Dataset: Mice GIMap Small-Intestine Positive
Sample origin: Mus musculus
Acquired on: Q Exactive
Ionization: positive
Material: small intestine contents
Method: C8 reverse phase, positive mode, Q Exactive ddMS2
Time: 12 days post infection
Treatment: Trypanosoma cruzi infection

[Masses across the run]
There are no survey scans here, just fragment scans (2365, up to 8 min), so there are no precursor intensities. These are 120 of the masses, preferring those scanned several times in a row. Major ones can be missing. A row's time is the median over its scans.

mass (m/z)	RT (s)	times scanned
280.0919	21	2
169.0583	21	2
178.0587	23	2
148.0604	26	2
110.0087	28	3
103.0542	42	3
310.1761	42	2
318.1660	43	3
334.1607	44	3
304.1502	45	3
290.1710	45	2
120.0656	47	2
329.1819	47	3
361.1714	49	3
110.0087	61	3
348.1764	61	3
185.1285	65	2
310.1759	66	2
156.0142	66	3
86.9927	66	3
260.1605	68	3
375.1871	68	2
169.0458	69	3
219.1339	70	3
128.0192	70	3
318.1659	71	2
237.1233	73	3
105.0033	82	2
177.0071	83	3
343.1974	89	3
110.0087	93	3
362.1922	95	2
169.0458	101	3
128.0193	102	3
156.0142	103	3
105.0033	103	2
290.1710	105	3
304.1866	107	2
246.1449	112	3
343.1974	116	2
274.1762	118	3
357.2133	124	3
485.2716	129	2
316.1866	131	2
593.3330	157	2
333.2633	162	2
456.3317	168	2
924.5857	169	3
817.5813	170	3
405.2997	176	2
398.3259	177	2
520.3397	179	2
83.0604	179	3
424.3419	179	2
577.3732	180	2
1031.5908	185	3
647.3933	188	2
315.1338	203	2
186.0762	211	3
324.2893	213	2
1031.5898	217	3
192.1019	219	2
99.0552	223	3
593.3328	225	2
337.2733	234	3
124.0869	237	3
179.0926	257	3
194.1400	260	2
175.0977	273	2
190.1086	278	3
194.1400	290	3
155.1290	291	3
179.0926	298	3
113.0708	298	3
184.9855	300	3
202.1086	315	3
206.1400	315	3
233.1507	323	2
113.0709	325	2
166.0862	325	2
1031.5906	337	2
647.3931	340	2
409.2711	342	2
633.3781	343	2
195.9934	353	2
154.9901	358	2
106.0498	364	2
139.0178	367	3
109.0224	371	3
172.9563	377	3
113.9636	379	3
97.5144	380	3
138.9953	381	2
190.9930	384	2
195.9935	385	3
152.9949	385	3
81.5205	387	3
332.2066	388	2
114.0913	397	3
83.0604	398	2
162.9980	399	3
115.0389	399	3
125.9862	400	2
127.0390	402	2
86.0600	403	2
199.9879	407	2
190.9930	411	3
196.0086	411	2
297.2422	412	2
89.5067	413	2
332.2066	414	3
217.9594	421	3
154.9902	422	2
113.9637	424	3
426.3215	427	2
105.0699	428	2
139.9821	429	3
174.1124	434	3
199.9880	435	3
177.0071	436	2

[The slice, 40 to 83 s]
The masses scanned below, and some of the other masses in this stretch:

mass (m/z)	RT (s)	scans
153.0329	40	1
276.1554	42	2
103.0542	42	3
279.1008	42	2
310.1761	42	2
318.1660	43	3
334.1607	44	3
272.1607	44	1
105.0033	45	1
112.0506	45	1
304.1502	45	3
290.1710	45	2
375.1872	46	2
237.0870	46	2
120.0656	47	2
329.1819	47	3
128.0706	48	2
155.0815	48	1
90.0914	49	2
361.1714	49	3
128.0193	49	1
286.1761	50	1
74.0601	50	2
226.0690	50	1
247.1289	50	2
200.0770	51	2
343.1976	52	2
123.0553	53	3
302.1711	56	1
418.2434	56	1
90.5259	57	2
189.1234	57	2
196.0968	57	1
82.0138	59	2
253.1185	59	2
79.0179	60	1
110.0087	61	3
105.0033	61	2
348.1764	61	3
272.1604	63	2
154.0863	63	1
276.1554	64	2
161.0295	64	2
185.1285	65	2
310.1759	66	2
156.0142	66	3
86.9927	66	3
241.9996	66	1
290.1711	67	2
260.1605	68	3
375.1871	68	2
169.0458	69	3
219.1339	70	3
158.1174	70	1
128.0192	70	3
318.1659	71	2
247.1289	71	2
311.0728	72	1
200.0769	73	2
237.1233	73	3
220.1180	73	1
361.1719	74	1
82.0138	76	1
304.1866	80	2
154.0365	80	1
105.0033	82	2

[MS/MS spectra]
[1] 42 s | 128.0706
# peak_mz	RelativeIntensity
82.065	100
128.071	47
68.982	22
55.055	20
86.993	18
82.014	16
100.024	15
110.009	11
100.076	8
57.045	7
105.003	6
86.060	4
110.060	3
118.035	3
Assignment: Ion C6H10NO2+, likely [M+H]+ of C6H9NO2; structure open.
Peak assignments: 55.055 = C4H7+ (C2H3NO2 lost) | 82.065 = C5H8N+ (CH2O2 lost) | 100.076 = C5H10NO+ (CO lost) | 128.071 = C6H10NO2+ (precursor)
Structure candidates for C6H9NO2 [M+H]+, most likely first: 2,3,4,5-tetrahydropyridine-2-carboxylic acid, O=C(O)C1CCCC=N1, p=15% | not listed, p=85%

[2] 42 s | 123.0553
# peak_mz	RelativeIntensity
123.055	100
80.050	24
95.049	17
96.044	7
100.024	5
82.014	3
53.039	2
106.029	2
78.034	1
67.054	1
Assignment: Tentatively Nicotinamide, NC(=O)c1cccnc1 or a related isomer (C6H6N2O, [M+H]+).
Peak assignments: 53.039 = C4H5+ (C2H2N2O lost) | 78.034 = C5H4N+ (CH3NO lost) | 80.050 = C5H6N+ (HNCO lost) | 96.044 = C5H6NO+ (HCN lost) | 106.029 = C6H4NO+ (NH3 lost) | 123.055 = C6H7N2O+ (precursor)
Structure candidates for C6H6N2O [M+H]+, most likely first: Nicotinamide, NC(=O)c1cccnc1, p=41% | not listed, p=59%

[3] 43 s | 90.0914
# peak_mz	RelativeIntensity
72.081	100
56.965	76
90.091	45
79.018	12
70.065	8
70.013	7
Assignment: Tentatively Dimethylethanolamine, CN(C)CCO or a related isomer (C4H11NO, [M+H]+).
Peak assignments: 72.081 = C4H10N+ (H2O lost) | 90.091 = C4H12NO+ (precursor)
Structure candidates for C4H11NO [M+H]+, most likely first: Dimethylethanolamine, CN(C)CCO, p=49% | not listed, p=51%

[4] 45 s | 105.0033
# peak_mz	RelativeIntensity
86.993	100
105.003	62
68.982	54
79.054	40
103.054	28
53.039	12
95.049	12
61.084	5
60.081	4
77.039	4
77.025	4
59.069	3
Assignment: Neutral losses: H2O to 86.993, 2 H2O to 68.982.

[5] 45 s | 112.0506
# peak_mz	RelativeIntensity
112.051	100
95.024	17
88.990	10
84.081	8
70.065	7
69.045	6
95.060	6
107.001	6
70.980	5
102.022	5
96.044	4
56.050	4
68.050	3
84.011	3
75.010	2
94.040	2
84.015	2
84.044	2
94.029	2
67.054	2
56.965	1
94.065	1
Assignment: Ion C4H6N3O+, likely [M+H]+ of C4H5N3O; structure open.

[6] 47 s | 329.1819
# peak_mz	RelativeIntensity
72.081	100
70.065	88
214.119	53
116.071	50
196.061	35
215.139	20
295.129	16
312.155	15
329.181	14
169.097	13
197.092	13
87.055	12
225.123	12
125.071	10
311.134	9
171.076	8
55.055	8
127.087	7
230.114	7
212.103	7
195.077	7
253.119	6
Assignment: Tentatively Val-Asn-Pro, CC(C)C(N)C(=O)NC(CC(N)=O)C(=O)N1CCCC1C(=O)O or a related isomer (C14H24N4O5, [M+H]+).
Peak assignments: 55.055 = C4H7+ | 70.065 = C4H8N+ | 72.081 = C4H10N+ | 87.055 = C3H7N2O+ | 116.071 = C5H10NO2+ | 125.071 = C6H9N2O+ | 127.087 = C6H11N2O+ | 169.097 = C8H13N2O2+ | 171.076 = C7H11N2O3+ | 195.077 = C9H11N2O3+ | 196.061 = C9H10NO4+ | 197.092 = C9H13N2O3+ | 212.103 = C9H14N3O3+ | 214.119 = C9H16N3O3+ | 215.139 = C10H19N2O3+ | 225.123 = C11H17N2O3+ | 230.114 = C9H16N3O4+ (C5H9NO lost) | 253.119 = C12H17N2O4+ (C2H8N2O lost) | 312.155 = C14H22N3O5+ (NH3 lost) | 329.181 = C14H25N4O5+ (precursor)

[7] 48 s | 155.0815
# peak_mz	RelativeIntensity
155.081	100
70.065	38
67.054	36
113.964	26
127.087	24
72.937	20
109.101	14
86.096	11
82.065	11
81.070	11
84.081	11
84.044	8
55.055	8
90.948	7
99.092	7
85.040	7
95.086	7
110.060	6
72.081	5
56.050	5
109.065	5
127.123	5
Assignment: Ion formula probably C7H11N2O2+.
Peak assignments: 55.055 = C4H7+ | 56.050 = C3H6N+ (C4H5NO2 lost) | 67.054 = C5H7+ (C2H4N2O2 lost) | 70.065 = C4H8N+ (C3H3NO2 lost) | 72.081 = C4H10N+ (C3HNO2 lost) | 81.070 = C6H9+ (CH2N2O2 lost) | 82.065 = C5H8N+ (C2H3NO2 lost) | 84.044 = C4H6NO+ (C3H5NO lost) | 84.081 = C5H10N+ (C2HNO2 lost) | 85.040 = C3H5N2O+ (C4H6O lost) | 99.092 = C5H11N2+ (C2O2 lost) | 110.060 = C6H8NO+ (CH3NO lost) | 127.087 = C6H11N2O+ (CO lost) | 155.081 = C7H11N2O2+ (precursor)

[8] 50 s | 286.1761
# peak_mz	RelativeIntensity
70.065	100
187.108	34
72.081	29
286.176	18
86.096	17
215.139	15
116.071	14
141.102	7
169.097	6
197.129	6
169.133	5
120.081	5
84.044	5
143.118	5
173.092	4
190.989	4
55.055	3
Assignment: Tentatively Val-Pro-Ala, CC(NC(=O)C1CCCN1C(=O)C(N)C(C)C)C(=O)O or a related isomer (C13H23N3O4, [M+H]+).
Peak assignments: 70.065 = C4H8N+ | 72.081 = C4H10N+ | 84.044 = C4H6NO+ | 86.096 = C5H12N+ | 116.071 = C5H10NO2+ | 120.081 = C8H10N+ | 141.102 = C7H13N2O+ | 143.118 = C7H15N2O+ | 169.097 = C8H13N2O2+ | 169.133 = C9H17N2O+ | 187.108 = C8H15N2O3+ (C5H9NO lost) | 197.129 = C10H17N2O2+ (C3H7NO2 lost) | 215.139 = C10H19N2O3+ (C3H5NO lost) | 286.176 = C13H24N3O4+ (precursor)

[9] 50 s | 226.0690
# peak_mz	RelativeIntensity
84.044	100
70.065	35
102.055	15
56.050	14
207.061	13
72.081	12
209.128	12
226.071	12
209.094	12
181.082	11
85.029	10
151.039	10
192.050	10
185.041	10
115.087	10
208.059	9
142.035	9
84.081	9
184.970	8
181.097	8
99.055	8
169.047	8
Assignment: Ion formula probably C8H13NNaO5+. Another ion of the same compound would help confirm this.
Peak assignments: 56.050 = C3H6N+ | 70.065 = C4H8N+ | 72.081 = C4H10N+ | 84.044 = C4H6NO+ | 84.081 = C5H10N+ | 85.029 = C4H5O2+ | 102.055 = C4H8NO2+ | 151.039 = C8H7O3+ | 169.047 = C6H10NaO4+ (C2H3NO lost) | 185.041 = C6H10NaO5+ (C2H3N lost) | 208.059 = C8H11NNaO4+ (H2O lost)

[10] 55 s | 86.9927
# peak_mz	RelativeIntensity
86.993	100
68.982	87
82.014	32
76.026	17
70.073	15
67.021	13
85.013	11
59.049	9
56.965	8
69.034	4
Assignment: Neutral losses: H2O to 68.982.

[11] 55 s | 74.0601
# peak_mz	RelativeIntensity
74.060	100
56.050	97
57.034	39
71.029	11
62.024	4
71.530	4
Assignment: The ion is C3H8NO+. May be an in-source fragment.
Peak assignments: 56.050 = C3H6N+ (H2O lost) | 57.034 = C3H5O+ (NH3 lost) | 74.060 = C3H8NO+ (precursor)

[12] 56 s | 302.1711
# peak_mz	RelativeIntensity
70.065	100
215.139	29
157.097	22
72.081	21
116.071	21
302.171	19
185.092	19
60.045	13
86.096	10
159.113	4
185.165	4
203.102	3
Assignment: [M+H]+ of C13H23N3O5; probably Ser-Pro-Val, CC(C)C(NC(=O)C1CCCN1C(=O)C(N)CO)C(=O)O or a near isomer.
Peak assignments: 60.045 = C2H6NO+ | 70.065 = C4H8N+ | 72.081 = C4H10N+ | 86.096 = C5H12N+ | 116.071 = C5H10NO2+ | 157.097 = C7H13N2O2+ | 159.113 = C7H15N2O2+ | 185.092 = C8H13N2O3+ | 215.139 = C10H19N2O3+ (C3H5NO2 lost) | 302.171 = C13H24N3O5+ (precursor)

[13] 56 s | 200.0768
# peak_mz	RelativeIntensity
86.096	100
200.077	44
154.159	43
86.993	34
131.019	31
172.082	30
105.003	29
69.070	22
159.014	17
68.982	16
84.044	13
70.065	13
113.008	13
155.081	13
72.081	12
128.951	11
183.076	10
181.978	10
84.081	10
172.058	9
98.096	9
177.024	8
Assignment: Neutral losses: CO to 172.082.

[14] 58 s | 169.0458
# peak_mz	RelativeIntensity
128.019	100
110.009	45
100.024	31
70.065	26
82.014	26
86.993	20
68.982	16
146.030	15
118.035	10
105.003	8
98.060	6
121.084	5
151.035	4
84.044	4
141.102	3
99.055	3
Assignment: No annotation.

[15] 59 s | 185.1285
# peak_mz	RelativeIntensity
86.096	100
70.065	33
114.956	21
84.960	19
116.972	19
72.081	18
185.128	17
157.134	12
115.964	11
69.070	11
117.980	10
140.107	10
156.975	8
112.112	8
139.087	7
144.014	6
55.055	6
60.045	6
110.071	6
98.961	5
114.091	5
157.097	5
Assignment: Ion formula probably C9H17N2O2+. Likely class: Carboxylic acids and derivatives.
Peak assignments: 55.055 = C4H7+ | 60.045 = C2H6NO+ | 69.070 = C5H9+ | 70.065 = C4H8N+ | 72.081 = C4H10N+ | 86.096 = C5H12N+ (C4H5NO2 lost) | 112.112 = C7H14N+ (C2H3NO2 lost) | 114.091 = C6H12NO+ (C3H5NO lost) | 139.087 = C7H11N2O+ (C2H6O lost) | 140.107 = C8H14NO+ (CH3NO lost) | 157.097 = C7H13N2O2+ (C2H4 lost) | 157.134 = C8H17N2O+ (CO lost) | 185.128 = C9H17N2O2+ (precursor)
Structure candidates for C9H16N2O2 [M+H]+, most likely first: 3-methyl-6-(2-methylpropyl)piperazine-2,5-dione, CC(C)CC1NC(=O)C(C)NC1=O, p=11% | 3-[(2S)-Butan-2-yl]-6-methylpiperazine-2,5-dione, CCC(C)C1NC(=O)C(C)NC1=O, p=8% | not listed, p=81%

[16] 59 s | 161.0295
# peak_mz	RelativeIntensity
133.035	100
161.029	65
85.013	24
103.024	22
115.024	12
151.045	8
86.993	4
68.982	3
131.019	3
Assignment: Probably not a sample metabolite as such: magnesium adduct ion, MgC4H9O5+.

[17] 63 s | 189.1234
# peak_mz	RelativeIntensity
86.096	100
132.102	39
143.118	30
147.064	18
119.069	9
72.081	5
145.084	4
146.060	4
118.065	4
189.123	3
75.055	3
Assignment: Tentatively Gly-Ile, CCC(C)C(NC(=O)CN)C(=O)O or a related isomer (C8H16N2O3, [M+H]+). Likely class: Carboxylic acids and derivatives.
Peak assignments: 72.081 = C4H10N+ | 86.096 = C5H12N+ | 132.102 = C6H14NO2+ (C2H3NO lost) | 143.118 = C7H15N2O+ (CH2O2 lost) | 189.123 = C8H17N2O3+ (precursor)

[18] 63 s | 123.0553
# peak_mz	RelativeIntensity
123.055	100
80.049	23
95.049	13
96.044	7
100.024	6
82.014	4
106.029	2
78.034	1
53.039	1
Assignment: Tentatively Nicotinamide, NC(=O)c1cccnc1 or a related isomer (C6H6N2O, [M+H]+).
Peak assignments: 53.039 = C4H5+ (C2H2N2O lost) | 78.034 = C5H4N+ (CH3NO lost) | 80.049 = C5H6N+ (HNCO lost) | 96.044 = C5H6NO+ (HCN lost) | 106.029 = C6H4NO+ (NH3 lost) | 123.055 = C6H7N2O+ (precursor)
Structure candidates for C6H6N2O [M+H]+, most likely first: Nicotinamide, NC(=O)c1cccnc1, p=41% | not listed, p=59%

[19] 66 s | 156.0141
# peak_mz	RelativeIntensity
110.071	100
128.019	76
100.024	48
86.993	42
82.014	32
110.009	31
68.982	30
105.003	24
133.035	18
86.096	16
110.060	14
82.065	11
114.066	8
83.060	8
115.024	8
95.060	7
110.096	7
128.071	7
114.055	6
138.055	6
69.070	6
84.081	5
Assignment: Neutral losses: CO to 128.019, CH2O2 to 110.009, C2H2O3 to 82.014.

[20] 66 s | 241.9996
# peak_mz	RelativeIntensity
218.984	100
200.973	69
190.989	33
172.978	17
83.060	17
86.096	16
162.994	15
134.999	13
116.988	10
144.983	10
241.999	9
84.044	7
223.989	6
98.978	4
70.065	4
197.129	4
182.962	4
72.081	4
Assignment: Not annotated.

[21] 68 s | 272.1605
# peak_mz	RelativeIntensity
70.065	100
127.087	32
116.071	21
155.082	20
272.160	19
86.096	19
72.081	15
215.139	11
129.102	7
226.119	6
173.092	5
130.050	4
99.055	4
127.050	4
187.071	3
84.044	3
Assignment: Tentatively Gly-Pro-Val, CC(C)C(NC(=O)C1CCCN1C(=O)CN)C(=O)O or a related isomer (C12H21N3O4, [M+H]+). Likely class: Polypeptides.
Peak assignments: 70.065 = C4H8N+ | 72.081 = C4H10N+ | 86.096 = C5H12N+ | 116.071 = C5H10NO2+ | 127.087 = C6H11N2O+ | 129.102 = C6H13N2O+ | 155.082 = C7H11N2O2+ | 173.092 = C7H13N2O3+ (C5H9NO lost) | 215.139 = C10H19N2O3+ (C2H3NO lost) | 226.119 = C10H16N3O3+ (C2H6O lost) | 272.160 = C12H22N3O4+ (precursor)

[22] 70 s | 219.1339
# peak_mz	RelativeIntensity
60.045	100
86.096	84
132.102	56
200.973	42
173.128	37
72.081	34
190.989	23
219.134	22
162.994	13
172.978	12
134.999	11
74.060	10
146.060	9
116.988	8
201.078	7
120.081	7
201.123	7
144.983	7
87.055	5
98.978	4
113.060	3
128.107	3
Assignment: Ion C9H19N2O4+, likely [M+H]+ of C9H18N2O4; structure open.
Peak assignments: 60.045 = C2H6NO+ | 72.081 = C4H10N+ | 74.060 = C3H8NO+ | 86.096 = C5H12N+ | 87.055 = C3H7N2O+ | 120.081 = C8H10N+ | 132.102 = C6H14NO2+ (C3H5NO2 lost) | 173.128 = C8H17N2O2+ (CH2O2 lost) | 201.123 = C9H17N2O3+ (H2O lost) | 219.134 = C9H19N2O4+ (precursor)

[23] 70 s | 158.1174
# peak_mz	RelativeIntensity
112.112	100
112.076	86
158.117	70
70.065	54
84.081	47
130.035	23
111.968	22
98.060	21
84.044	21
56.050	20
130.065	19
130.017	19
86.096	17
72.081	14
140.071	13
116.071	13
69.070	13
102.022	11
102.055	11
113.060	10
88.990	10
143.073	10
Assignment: Ion C8H16NO2+, likely [M+H]+ of C8H15NO2; structure open.
Peak assignments: 56.050 = C3H6N+ | 69.070 = C5H9+ (C3H7NO2 lost) | 70.065 = C4H8N+ (C4H8O2 lost) | 72.081 = C4H10N+ (C4H6O2 lost) | 84.044 = C4H6NO+ (C4H10O lost) | 84.081 = C5H10N+ (C3H6O2 lost) | 86.096 = C5H12N+ (C3H4O2 lost) | 98.060 = C5H8NO+ (C3H8O lost) | 102.055 = C4H8NO2+ (C4H8 lost) | 112.076 = C6H10NO+ (C2H6O lost) | 112.112 = C7H14N+ (CH2O2 lost) | 113.060 = C6H9O2+ (C2H7N lost) | 116.071 = C5H10NO2+ (C3H6 lost) | 158.117 = C8H16NO2+ (precursor)

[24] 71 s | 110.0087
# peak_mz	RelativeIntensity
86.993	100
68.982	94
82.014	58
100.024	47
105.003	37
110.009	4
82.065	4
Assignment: Probably not a sample metabolite as such: magnesium adduct ion, MgC3H4NO2+.

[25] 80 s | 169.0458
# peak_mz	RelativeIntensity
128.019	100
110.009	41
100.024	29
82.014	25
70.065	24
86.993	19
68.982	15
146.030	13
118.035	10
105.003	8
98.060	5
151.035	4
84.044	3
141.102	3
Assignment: No annotation.

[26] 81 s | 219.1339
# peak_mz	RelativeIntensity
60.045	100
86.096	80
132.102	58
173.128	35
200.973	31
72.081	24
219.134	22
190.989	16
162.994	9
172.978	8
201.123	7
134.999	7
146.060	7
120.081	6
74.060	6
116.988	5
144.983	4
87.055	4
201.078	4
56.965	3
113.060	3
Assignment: Ion C9H19N2O4+, likely [M+H]+ of C9H18N2O4; structure open. Likely class: Carboxylic acids and derivatives.
Peak assignments: 60.045 = C2H6NO+ | 72.081 = C4H10N+ | 74.060 = C3H8NO+ | 86.096 = C5H12N+ | 87.055 = C3H7N2O+ | 120.081 = C8H10N+ | 132.102 = C6H14NO2+ (C3H5NO2 lost) | 173.128 = C8H17N2O2+ (CH2O2 lost) | 201.123 = C9H17N2O3+ (H2O lost) | 219.134 = C9H19N2O4+ (precursor)

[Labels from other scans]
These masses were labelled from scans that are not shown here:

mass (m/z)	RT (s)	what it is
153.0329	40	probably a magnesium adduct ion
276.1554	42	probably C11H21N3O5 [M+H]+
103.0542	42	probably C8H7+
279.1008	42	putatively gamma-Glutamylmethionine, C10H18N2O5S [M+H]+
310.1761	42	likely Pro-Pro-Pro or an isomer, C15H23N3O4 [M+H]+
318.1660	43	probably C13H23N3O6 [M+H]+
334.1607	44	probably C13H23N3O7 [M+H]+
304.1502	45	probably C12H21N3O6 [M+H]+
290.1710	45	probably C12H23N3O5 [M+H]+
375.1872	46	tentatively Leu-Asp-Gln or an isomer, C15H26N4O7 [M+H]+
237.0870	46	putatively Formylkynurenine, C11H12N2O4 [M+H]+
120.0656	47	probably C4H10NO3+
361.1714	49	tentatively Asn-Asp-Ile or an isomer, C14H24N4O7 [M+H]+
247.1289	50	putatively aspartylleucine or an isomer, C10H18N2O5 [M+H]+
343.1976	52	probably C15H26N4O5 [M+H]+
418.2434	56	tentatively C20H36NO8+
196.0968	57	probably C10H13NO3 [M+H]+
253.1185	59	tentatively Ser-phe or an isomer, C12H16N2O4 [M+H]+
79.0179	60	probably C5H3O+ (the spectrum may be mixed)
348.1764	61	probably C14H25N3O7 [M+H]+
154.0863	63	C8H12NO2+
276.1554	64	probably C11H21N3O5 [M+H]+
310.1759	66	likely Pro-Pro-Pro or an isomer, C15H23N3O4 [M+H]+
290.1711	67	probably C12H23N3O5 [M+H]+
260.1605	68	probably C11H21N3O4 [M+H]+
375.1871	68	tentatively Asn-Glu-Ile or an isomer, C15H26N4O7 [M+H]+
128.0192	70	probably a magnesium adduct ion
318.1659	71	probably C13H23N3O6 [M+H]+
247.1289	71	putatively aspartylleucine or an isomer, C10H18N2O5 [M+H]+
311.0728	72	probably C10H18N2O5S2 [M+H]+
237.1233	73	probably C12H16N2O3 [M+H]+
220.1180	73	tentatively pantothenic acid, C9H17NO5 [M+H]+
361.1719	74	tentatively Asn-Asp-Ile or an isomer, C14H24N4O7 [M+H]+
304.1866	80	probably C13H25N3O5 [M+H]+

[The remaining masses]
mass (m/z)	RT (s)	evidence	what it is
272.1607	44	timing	probably [M+H-H2O]+ of the molecule that gives 290.1710 (C12H23N3O5)
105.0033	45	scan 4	unlabelled
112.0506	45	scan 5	probably C4H5N3O [M+H]+
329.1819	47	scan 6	tentatively Val-Asn-Pro or an isomer, C14H24N4O5 [M+H]+
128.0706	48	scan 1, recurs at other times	probably C6H9NO2 [M+H]+ (perhaps background, or a peak's tail)
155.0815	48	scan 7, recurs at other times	tentatively C7H11N2O2+ (perhaps background, or a peak's tail)
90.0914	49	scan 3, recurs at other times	tentatively Dimethylethanolamine or an isomer, C4H11NO [M+H]+ (perhaps background, or a peak's tail)
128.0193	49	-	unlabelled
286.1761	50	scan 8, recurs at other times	tentatively Val-Pro-Ala or an isomer, C13H23N3O4 [M+H]+ (perhaps background, or a peak's tail)
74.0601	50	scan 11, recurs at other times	C3H8NO+ (perhaps background, or a peak's tail)
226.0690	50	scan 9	tentatively C8H13NNaO5+
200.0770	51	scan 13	unlabelled
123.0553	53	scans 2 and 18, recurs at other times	tentatively Nicotinamide or an isomer, C6H6N2O [M+H]+ (perhaps background, or a peak's tail)
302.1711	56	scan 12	likely Ser-Pro-Val or an isomer, C13H23N3O5 [M+H]+
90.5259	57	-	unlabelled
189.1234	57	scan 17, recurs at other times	tentatively Gly-Ile or an isomer, C8H16N2O3 [M+H]+ (perhaps background, or a peak's tail)
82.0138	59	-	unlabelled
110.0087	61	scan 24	probably a magnesium adduct ion
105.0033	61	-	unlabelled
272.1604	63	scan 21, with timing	tentatively Gly-Pro-Val or an isomer, C12H21N3O4 [M+H]+, though it may just be [M+H-H2O]+ of the molecule that gives 290.1711 (C12H23N3O5)
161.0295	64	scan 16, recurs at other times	probably a magnesium adduct ion (perhaps background, or a peak's tail)
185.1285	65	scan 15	tentatively C9H17N2O2+
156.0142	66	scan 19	unlabelled
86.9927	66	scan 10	unlabelled
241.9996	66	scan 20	unlabelled
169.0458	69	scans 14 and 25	unlabelled
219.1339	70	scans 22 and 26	probably C9H18N2O4 [M+H]+
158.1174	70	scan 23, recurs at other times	probably C8H15NO2 [M+H]+ (perhaps background, or a peak's tail)
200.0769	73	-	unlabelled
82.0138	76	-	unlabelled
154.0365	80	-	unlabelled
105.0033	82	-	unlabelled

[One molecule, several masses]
- At 45 s, 2 masses probably come from one molecule, C12H23N3O5: 290.1710 [M+H]+ and 272.1607 [M+H-H2O]+.